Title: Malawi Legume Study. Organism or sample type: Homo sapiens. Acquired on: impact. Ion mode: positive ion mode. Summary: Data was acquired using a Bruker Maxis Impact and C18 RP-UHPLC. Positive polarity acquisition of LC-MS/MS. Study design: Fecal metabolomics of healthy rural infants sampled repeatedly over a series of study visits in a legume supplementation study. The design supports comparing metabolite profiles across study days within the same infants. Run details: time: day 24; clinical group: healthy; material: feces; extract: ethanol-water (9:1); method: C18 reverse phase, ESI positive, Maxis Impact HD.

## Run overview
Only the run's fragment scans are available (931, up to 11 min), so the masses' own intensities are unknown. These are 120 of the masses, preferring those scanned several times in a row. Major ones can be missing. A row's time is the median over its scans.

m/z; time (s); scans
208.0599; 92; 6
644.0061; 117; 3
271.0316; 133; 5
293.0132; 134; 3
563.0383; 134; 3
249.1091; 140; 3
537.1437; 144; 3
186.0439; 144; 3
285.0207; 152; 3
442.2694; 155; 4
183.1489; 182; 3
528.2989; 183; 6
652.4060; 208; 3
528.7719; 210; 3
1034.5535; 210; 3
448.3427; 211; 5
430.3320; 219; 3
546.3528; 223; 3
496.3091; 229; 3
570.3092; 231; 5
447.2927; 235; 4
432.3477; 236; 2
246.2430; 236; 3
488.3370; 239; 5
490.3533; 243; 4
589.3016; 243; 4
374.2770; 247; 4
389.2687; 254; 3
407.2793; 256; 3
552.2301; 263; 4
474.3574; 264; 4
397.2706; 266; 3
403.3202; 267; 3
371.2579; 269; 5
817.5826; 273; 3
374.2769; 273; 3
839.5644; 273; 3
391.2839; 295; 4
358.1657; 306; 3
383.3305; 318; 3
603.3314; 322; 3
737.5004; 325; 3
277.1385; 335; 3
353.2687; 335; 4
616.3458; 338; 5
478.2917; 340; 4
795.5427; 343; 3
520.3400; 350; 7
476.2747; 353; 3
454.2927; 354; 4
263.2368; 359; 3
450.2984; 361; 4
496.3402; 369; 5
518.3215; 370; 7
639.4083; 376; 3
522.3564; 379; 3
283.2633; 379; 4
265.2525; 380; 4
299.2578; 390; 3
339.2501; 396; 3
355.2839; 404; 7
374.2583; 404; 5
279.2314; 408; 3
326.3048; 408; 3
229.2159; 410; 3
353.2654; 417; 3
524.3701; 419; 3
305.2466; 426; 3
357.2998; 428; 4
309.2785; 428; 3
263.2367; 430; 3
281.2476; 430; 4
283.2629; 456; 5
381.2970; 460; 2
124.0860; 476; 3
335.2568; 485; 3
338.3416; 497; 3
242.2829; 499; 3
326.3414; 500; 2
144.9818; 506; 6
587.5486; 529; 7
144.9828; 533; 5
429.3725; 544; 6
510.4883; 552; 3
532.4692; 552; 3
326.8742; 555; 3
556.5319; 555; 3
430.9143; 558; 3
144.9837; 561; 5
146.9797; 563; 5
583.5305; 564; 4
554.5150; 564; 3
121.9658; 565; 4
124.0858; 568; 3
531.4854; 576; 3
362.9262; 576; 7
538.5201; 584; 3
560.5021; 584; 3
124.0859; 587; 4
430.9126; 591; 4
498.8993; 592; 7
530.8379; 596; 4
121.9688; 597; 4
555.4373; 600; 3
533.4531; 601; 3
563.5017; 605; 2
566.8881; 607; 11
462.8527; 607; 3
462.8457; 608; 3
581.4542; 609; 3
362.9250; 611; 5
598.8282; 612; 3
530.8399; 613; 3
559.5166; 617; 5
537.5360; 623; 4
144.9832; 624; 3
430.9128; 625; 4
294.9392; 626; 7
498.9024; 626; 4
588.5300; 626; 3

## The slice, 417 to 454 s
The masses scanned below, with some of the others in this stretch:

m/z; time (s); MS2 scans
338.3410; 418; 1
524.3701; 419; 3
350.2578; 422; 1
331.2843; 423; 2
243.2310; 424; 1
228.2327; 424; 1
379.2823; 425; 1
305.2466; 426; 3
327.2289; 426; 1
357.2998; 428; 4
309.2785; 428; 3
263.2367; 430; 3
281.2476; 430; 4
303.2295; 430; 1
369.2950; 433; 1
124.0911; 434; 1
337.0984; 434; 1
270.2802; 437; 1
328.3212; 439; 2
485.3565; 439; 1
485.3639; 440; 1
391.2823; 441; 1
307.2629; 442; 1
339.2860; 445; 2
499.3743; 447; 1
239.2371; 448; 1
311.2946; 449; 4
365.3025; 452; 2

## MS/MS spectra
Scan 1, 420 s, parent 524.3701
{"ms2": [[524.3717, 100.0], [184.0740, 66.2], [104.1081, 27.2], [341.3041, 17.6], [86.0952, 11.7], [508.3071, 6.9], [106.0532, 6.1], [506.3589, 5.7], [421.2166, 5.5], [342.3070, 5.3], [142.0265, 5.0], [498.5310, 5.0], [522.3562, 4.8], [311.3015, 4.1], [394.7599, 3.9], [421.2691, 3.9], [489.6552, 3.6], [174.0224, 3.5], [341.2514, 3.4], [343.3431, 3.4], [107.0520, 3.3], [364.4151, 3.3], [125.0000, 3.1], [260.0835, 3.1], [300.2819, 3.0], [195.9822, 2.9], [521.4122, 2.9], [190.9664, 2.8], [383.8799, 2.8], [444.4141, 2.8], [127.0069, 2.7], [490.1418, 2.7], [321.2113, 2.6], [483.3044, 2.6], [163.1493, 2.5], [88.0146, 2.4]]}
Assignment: [M+H]+ of LPC 18:0, C26H54NO7P (rule-based lipid annotation).
Peak assignments: 524.3717 precursor; 506.3589 C26H53NO6P+; 341.3041 C21H41O3+; 184.0740 C5H15NO4P+; 142.0265 C2H9NO4P+; 125.0000 C2H6O4P+

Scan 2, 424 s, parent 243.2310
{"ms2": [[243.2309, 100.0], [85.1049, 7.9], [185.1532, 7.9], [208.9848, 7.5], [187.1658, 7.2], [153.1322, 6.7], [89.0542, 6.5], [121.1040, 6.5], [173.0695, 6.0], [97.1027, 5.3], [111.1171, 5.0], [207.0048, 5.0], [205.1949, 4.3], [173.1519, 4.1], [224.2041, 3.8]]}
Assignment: The ion is C15H31O2+. A better scan would help confirm this.

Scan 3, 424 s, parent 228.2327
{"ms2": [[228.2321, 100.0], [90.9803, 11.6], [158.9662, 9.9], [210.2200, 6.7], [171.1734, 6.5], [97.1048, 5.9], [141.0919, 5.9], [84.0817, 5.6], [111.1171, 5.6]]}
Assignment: Tentative composition C14H30NO+. A better scan would help confirm this.

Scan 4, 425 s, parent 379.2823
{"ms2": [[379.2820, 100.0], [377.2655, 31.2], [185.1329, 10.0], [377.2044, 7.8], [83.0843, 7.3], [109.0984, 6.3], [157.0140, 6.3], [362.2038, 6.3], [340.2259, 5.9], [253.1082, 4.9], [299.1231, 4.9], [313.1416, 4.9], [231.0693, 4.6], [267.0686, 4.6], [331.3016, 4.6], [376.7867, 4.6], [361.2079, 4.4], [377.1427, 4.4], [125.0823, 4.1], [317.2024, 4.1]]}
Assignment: Tentative composition C23H39O4+. A better scan would help confirm this.

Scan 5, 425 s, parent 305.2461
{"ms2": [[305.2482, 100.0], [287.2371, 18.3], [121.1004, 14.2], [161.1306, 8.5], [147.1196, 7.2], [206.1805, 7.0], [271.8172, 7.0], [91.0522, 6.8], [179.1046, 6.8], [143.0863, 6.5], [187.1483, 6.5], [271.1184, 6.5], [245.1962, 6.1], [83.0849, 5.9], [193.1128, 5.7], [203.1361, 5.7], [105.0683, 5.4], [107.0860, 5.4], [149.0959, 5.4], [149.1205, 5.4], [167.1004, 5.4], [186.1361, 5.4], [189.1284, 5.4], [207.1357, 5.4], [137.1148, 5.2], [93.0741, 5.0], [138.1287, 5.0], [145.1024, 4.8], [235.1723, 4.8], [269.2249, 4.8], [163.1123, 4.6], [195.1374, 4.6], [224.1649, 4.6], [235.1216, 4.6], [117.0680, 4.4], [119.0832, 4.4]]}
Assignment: The ion is C20H33O2+. A better scan would help confirm this.

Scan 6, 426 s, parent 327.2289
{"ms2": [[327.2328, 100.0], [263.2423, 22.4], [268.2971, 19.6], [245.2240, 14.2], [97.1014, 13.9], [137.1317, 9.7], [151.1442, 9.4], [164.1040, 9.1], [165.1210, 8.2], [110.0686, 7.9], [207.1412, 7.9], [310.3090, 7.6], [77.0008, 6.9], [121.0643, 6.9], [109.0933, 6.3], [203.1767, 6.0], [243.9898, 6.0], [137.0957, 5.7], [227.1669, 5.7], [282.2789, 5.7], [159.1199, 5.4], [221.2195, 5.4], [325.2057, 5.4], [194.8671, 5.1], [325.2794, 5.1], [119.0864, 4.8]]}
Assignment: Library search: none. Formula: undetermined. Small ions: 137.0957 C9H13O+, 121.0643 C8H9O+, 97.1014 C7H13+.

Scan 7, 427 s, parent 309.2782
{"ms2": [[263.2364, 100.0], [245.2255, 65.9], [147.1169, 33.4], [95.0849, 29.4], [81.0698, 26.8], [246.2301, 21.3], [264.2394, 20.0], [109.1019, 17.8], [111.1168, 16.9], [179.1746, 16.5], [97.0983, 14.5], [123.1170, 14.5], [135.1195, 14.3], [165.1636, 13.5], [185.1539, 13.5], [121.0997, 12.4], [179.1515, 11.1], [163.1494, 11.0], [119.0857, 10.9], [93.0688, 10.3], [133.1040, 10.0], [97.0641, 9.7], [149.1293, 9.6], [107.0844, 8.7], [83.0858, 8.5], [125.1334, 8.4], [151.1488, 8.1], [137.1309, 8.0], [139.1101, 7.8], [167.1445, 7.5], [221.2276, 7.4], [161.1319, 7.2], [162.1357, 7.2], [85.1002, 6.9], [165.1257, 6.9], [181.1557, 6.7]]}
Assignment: A weak lead: FA 18:2 ethyl ester, C20H36O2, [M+H]+.
Peak assignments: 263.2364 C18H31O+; 245.2255 C18H29+; 185.1539 C11H21O2+; 165.1636 C12H21+; 161.1319 C12H17+; 151.1488 C11H19+; 147.1169 C11H15+; 123.1170 C9H15+; 119.0857 C9H11+; 111.1168 C8H15+; 109.1019 C8H13+; 107.0844 C8H11+; 97.0641 C6H9O+; 95.0849 C7H11+; 93.0688 C7H9+; 85.1002 C6H13+; 83.0858 C6H11+; 81.0698 C6H9+

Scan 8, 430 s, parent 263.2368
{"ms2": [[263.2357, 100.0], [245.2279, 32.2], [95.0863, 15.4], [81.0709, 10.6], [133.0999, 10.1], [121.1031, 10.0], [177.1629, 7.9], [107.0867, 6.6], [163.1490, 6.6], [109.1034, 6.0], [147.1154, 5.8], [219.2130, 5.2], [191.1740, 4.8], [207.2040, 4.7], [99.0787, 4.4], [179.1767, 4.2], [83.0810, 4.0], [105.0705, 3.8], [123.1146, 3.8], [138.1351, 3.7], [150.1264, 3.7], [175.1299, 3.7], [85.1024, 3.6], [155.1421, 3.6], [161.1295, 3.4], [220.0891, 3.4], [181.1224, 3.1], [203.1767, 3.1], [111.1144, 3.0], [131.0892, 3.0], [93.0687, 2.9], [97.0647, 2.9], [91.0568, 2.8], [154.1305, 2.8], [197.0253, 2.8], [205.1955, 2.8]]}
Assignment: The ion is C18H31O+.

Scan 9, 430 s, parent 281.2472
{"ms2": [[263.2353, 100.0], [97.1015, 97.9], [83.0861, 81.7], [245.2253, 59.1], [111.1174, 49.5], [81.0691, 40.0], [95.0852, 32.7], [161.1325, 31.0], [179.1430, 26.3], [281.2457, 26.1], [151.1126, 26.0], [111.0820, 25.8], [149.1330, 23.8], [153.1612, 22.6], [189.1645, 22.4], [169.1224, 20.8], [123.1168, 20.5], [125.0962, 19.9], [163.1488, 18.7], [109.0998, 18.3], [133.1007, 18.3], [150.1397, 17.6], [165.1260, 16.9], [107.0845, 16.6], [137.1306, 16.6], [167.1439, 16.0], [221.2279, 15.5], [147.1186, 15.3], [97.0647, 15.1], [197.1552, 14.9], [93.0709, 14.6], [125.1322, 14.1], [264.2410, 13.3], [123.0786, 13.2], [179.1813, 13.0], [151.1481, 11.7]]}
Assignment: Ion C18H33O2+, likely [M+H]+ of C18H32O2; structure open. Class: Fatty Acyls.
Peak assignments: 281.2457 precursor; 245.2253 C18H29+; 179.1430 C12H19O+; 169.1224 C10H17O2+; 163.1488 C12H19+; 151.1481 C11H19+; 149.1330 C11H17+; 133.1007 C10H13+; 125.1322 C9H17+; 125.0962 C8H13O+; 123.1168 C9H15+; 111.1174 C8H15+; 107.0845 C8H11+; 97.1015 C7H13+; 97.0647 C6H9O+; 95.0852 C7H11+; 83.0861 C6H11+; 81.0691 C6H9+

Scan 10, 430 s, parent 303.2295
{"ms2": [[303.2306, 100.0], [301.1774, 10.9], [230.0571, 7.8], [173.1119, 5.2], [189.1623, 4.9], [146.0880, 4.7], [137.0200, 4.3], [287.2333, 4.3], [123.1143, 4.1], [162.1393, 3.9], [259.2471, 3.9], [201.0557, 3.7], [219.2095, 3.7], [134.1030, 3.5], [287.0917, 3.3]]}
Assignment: Comes out with scan 9, and together they fit one molecule, C18H32O2, as [M+H]+ there and [M+Na]+ here. The ion is then C18H32NaO2+.

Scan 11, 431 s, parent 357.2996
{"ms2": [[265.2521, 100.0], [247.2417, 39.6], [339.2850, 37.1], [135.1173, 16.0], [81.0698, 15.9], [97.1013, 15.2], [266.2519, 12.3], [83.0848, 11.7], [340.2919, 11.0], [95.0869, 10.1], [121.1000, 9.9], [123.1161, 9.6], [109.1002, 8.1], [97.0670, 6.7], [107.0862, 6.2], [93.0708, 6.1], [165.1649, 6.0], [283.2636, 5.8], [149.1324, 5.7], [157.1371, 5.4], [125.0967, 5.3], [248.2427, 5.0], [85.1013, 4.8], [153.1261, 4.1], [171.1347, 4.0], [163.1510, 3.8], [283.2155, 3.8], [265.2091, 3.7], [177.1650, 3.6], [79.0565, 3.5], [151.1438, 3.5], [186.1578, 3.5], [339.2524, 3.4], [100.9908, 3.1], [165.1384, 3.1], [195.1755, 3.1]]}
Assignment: Ion C21H41O4+, likely [M+H]+ of C21H40O4; structure open. Class: Glycerolipids.
Peak assignments: 283.2636 C18H35O2+; 265.2521 C18H33O+; 247.2417 C18H31+; 149.1324 C11H17+; 135.1173 C10H15+; 125.0967 C8H13O+; 123.1161 C9H15+; 121.1000 C9H13+; 109.1002 C8H13+; 107.0862 C8H11+; 97.1013 C7H13+; 85.1013 C6H13+; 83.0848 C6H11+; 81.0698 C6H9+

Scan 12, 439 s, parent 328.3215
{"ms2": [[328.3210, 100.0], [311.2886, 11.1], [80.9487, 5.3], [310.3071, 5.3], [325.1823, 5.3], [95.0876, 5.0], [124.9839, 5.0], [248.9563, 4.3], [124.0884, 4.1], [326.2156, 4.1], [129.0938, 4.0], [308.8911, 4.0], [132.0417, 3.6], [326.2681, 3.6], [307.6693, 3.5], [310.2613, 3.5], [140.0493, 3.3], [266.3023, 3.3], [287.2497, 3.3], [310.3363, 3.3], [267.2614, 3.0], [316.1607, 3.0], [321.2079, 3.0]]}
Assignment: The ion is C20H42NO2+. A better scan would help confirm this.

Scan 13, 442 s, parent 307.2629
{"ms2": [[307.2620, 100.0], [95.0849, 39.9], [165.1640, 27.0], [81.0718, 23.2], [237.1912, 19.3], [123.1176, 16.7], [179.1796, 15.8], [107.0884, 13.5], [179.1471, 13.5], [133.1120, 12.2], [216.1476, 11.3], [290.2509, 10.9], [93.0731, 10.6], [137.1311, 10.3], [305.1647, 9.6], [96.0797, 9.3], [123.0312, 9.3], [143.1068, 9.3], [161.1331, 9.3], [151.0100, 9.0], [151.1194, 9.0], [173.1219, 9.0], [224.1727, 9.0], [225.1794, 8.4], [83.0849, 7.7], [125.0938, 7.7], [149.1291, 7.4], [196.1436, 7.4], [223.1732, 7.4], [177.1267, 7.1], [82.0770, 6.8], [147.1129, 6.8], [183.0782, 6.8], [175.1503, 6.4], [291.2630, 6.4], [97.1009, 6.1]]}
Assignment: The ion is C20H35O2+.

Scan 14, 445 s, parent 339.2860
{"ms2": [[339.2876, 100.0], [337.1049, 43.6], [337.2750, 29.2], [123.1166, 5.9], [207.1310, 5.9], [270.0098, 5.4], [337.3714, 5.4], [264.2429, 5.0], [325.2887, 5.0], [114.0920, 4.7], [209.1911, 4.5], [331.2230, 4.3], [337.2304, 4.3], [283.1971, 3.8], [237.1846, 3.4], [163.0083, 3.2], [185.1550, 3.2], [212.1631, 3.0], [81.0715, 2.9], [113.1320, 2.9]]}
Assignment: Tentative composition C19H40NaO3+. Another ion of the same compound would help confirm this.

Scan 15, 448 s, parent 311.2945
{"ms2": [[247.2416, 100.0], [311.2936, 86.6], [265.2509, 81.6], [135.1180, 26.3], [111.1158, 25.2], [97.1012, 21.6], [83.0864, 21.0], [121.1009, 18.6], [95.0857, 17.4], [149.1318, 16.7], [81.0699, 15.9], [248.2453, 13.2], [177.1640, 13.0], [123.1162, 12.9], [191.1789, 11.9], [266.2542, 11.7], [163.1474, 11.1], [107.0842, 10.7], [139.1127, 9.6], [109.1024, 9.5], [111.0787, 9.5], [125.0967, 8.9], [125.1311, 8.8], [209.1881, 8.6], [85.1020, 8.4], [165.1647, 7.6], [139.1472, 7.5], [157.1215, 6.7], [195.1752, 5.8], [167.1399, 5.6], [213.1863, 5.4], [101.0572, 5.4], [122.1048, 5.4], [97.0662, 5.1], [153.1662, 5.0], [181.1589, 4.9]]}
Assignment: Ion C20H39O2+, likely [M+H]+ of C20H38O2; structure open. A better scan would help confirm this.
Peak assignments: 311.2936 precursor; 247.2416 C18H31+; 181.1589 C12H21O+; 163.1474 C12H19+; 157.1215 C9H17O2+; 149.1318 C11H17+; 139.1472 C10H19+; 125.0967 C8H13O+; 123.1162 C9H15+; 121.1009 C9H13+; 111.1158 C8H15+; 97.1012 C7H13+; 95.0857 C7H11+; 85.1020 C6H13+; 83.0864 C6H11+; 81.0699 C6H9+

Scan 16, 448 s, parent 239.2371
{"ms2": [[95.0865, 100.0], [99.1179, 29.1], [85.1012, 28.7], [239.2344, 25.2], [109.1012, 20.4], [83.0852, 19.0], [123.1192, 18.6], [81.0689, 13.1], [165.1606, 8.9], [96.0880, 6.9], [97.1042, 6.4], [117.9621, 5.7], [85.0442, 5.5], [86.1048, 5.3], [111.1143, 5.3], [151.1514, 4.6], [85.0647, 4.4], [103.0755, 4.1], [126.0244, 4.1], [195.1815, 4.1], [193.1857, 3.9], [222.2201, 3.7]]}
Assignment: The ion is C16H31O+. A better scan would help confirm this.

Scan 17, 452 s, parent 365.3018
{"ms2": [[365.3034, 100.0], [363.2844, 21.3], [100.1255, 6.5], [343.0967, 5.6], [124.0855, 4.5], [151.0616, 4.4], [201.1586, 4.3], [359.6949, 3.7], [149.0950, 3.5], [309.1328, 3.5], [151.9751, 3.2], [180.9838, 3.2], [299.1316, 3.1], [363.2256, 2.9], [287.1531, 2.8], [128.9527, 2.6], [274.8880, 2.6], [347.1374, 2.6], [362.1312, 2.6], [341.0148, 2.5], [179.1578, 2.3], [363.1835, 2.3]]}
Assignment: Tentative composition C21H42NaO3+. A better scan would help confirm this.

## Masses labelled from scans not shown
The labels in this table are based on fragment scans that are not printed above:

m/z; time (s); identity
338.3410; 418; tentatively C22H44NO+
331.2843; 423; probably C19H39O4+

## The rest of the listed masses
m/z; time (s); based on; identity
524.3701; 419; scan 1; LPC 18:0, C26H54NO7P [M+H]+
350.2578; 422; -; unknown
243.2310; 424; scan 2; probably C15H31O2+
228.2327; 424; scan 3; tentatively C14H30NO+
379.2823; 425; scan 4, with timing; tentatively C23H39O4+, though it may just be [M+Na]+ of the molecule that gives 357.2998 (C21H40O4)
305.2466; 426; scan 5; probably C20H33O2+
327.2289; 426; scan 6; unknown
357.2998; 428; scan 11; probably C21H40O4 [M+H]+
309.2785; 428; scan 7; tentatively FA 18:2 ethyl ester, C20H36O2 [M+H]+
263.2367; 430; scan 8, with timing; probably [M+H-H2O]+ of the molecule that gives 281.2476 (C18H32O2)
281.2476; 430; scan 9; probably C18H32O2 [M+H]+
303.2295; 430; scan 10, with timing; probably [M+Na]+ of the molecule that gives 281.2476 (C18H32O2)
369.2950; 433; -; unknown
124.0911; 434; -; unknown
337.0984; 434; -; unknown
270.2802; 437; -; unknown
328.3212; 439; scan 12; probably C20H42NO2+
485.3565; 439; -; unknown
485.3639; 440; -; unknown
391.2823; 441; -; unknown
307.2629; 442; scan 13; probably C20H35O2+
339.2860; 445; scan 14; tentatively C19H40NaO3+
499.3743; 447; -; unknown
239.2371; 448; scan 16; probably C16H31O+
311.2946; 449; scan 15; probably C20H38O2 [M+H]+
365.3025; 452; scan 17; tentatively C21H42NaO3+

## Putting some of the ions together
- At 430 s, 3 masses probably come from one molecule, C18H32O2: 281.2476 [M+H]+, 303.2295 [M+Na]+ and 263.2367 [M+H-H2O]+.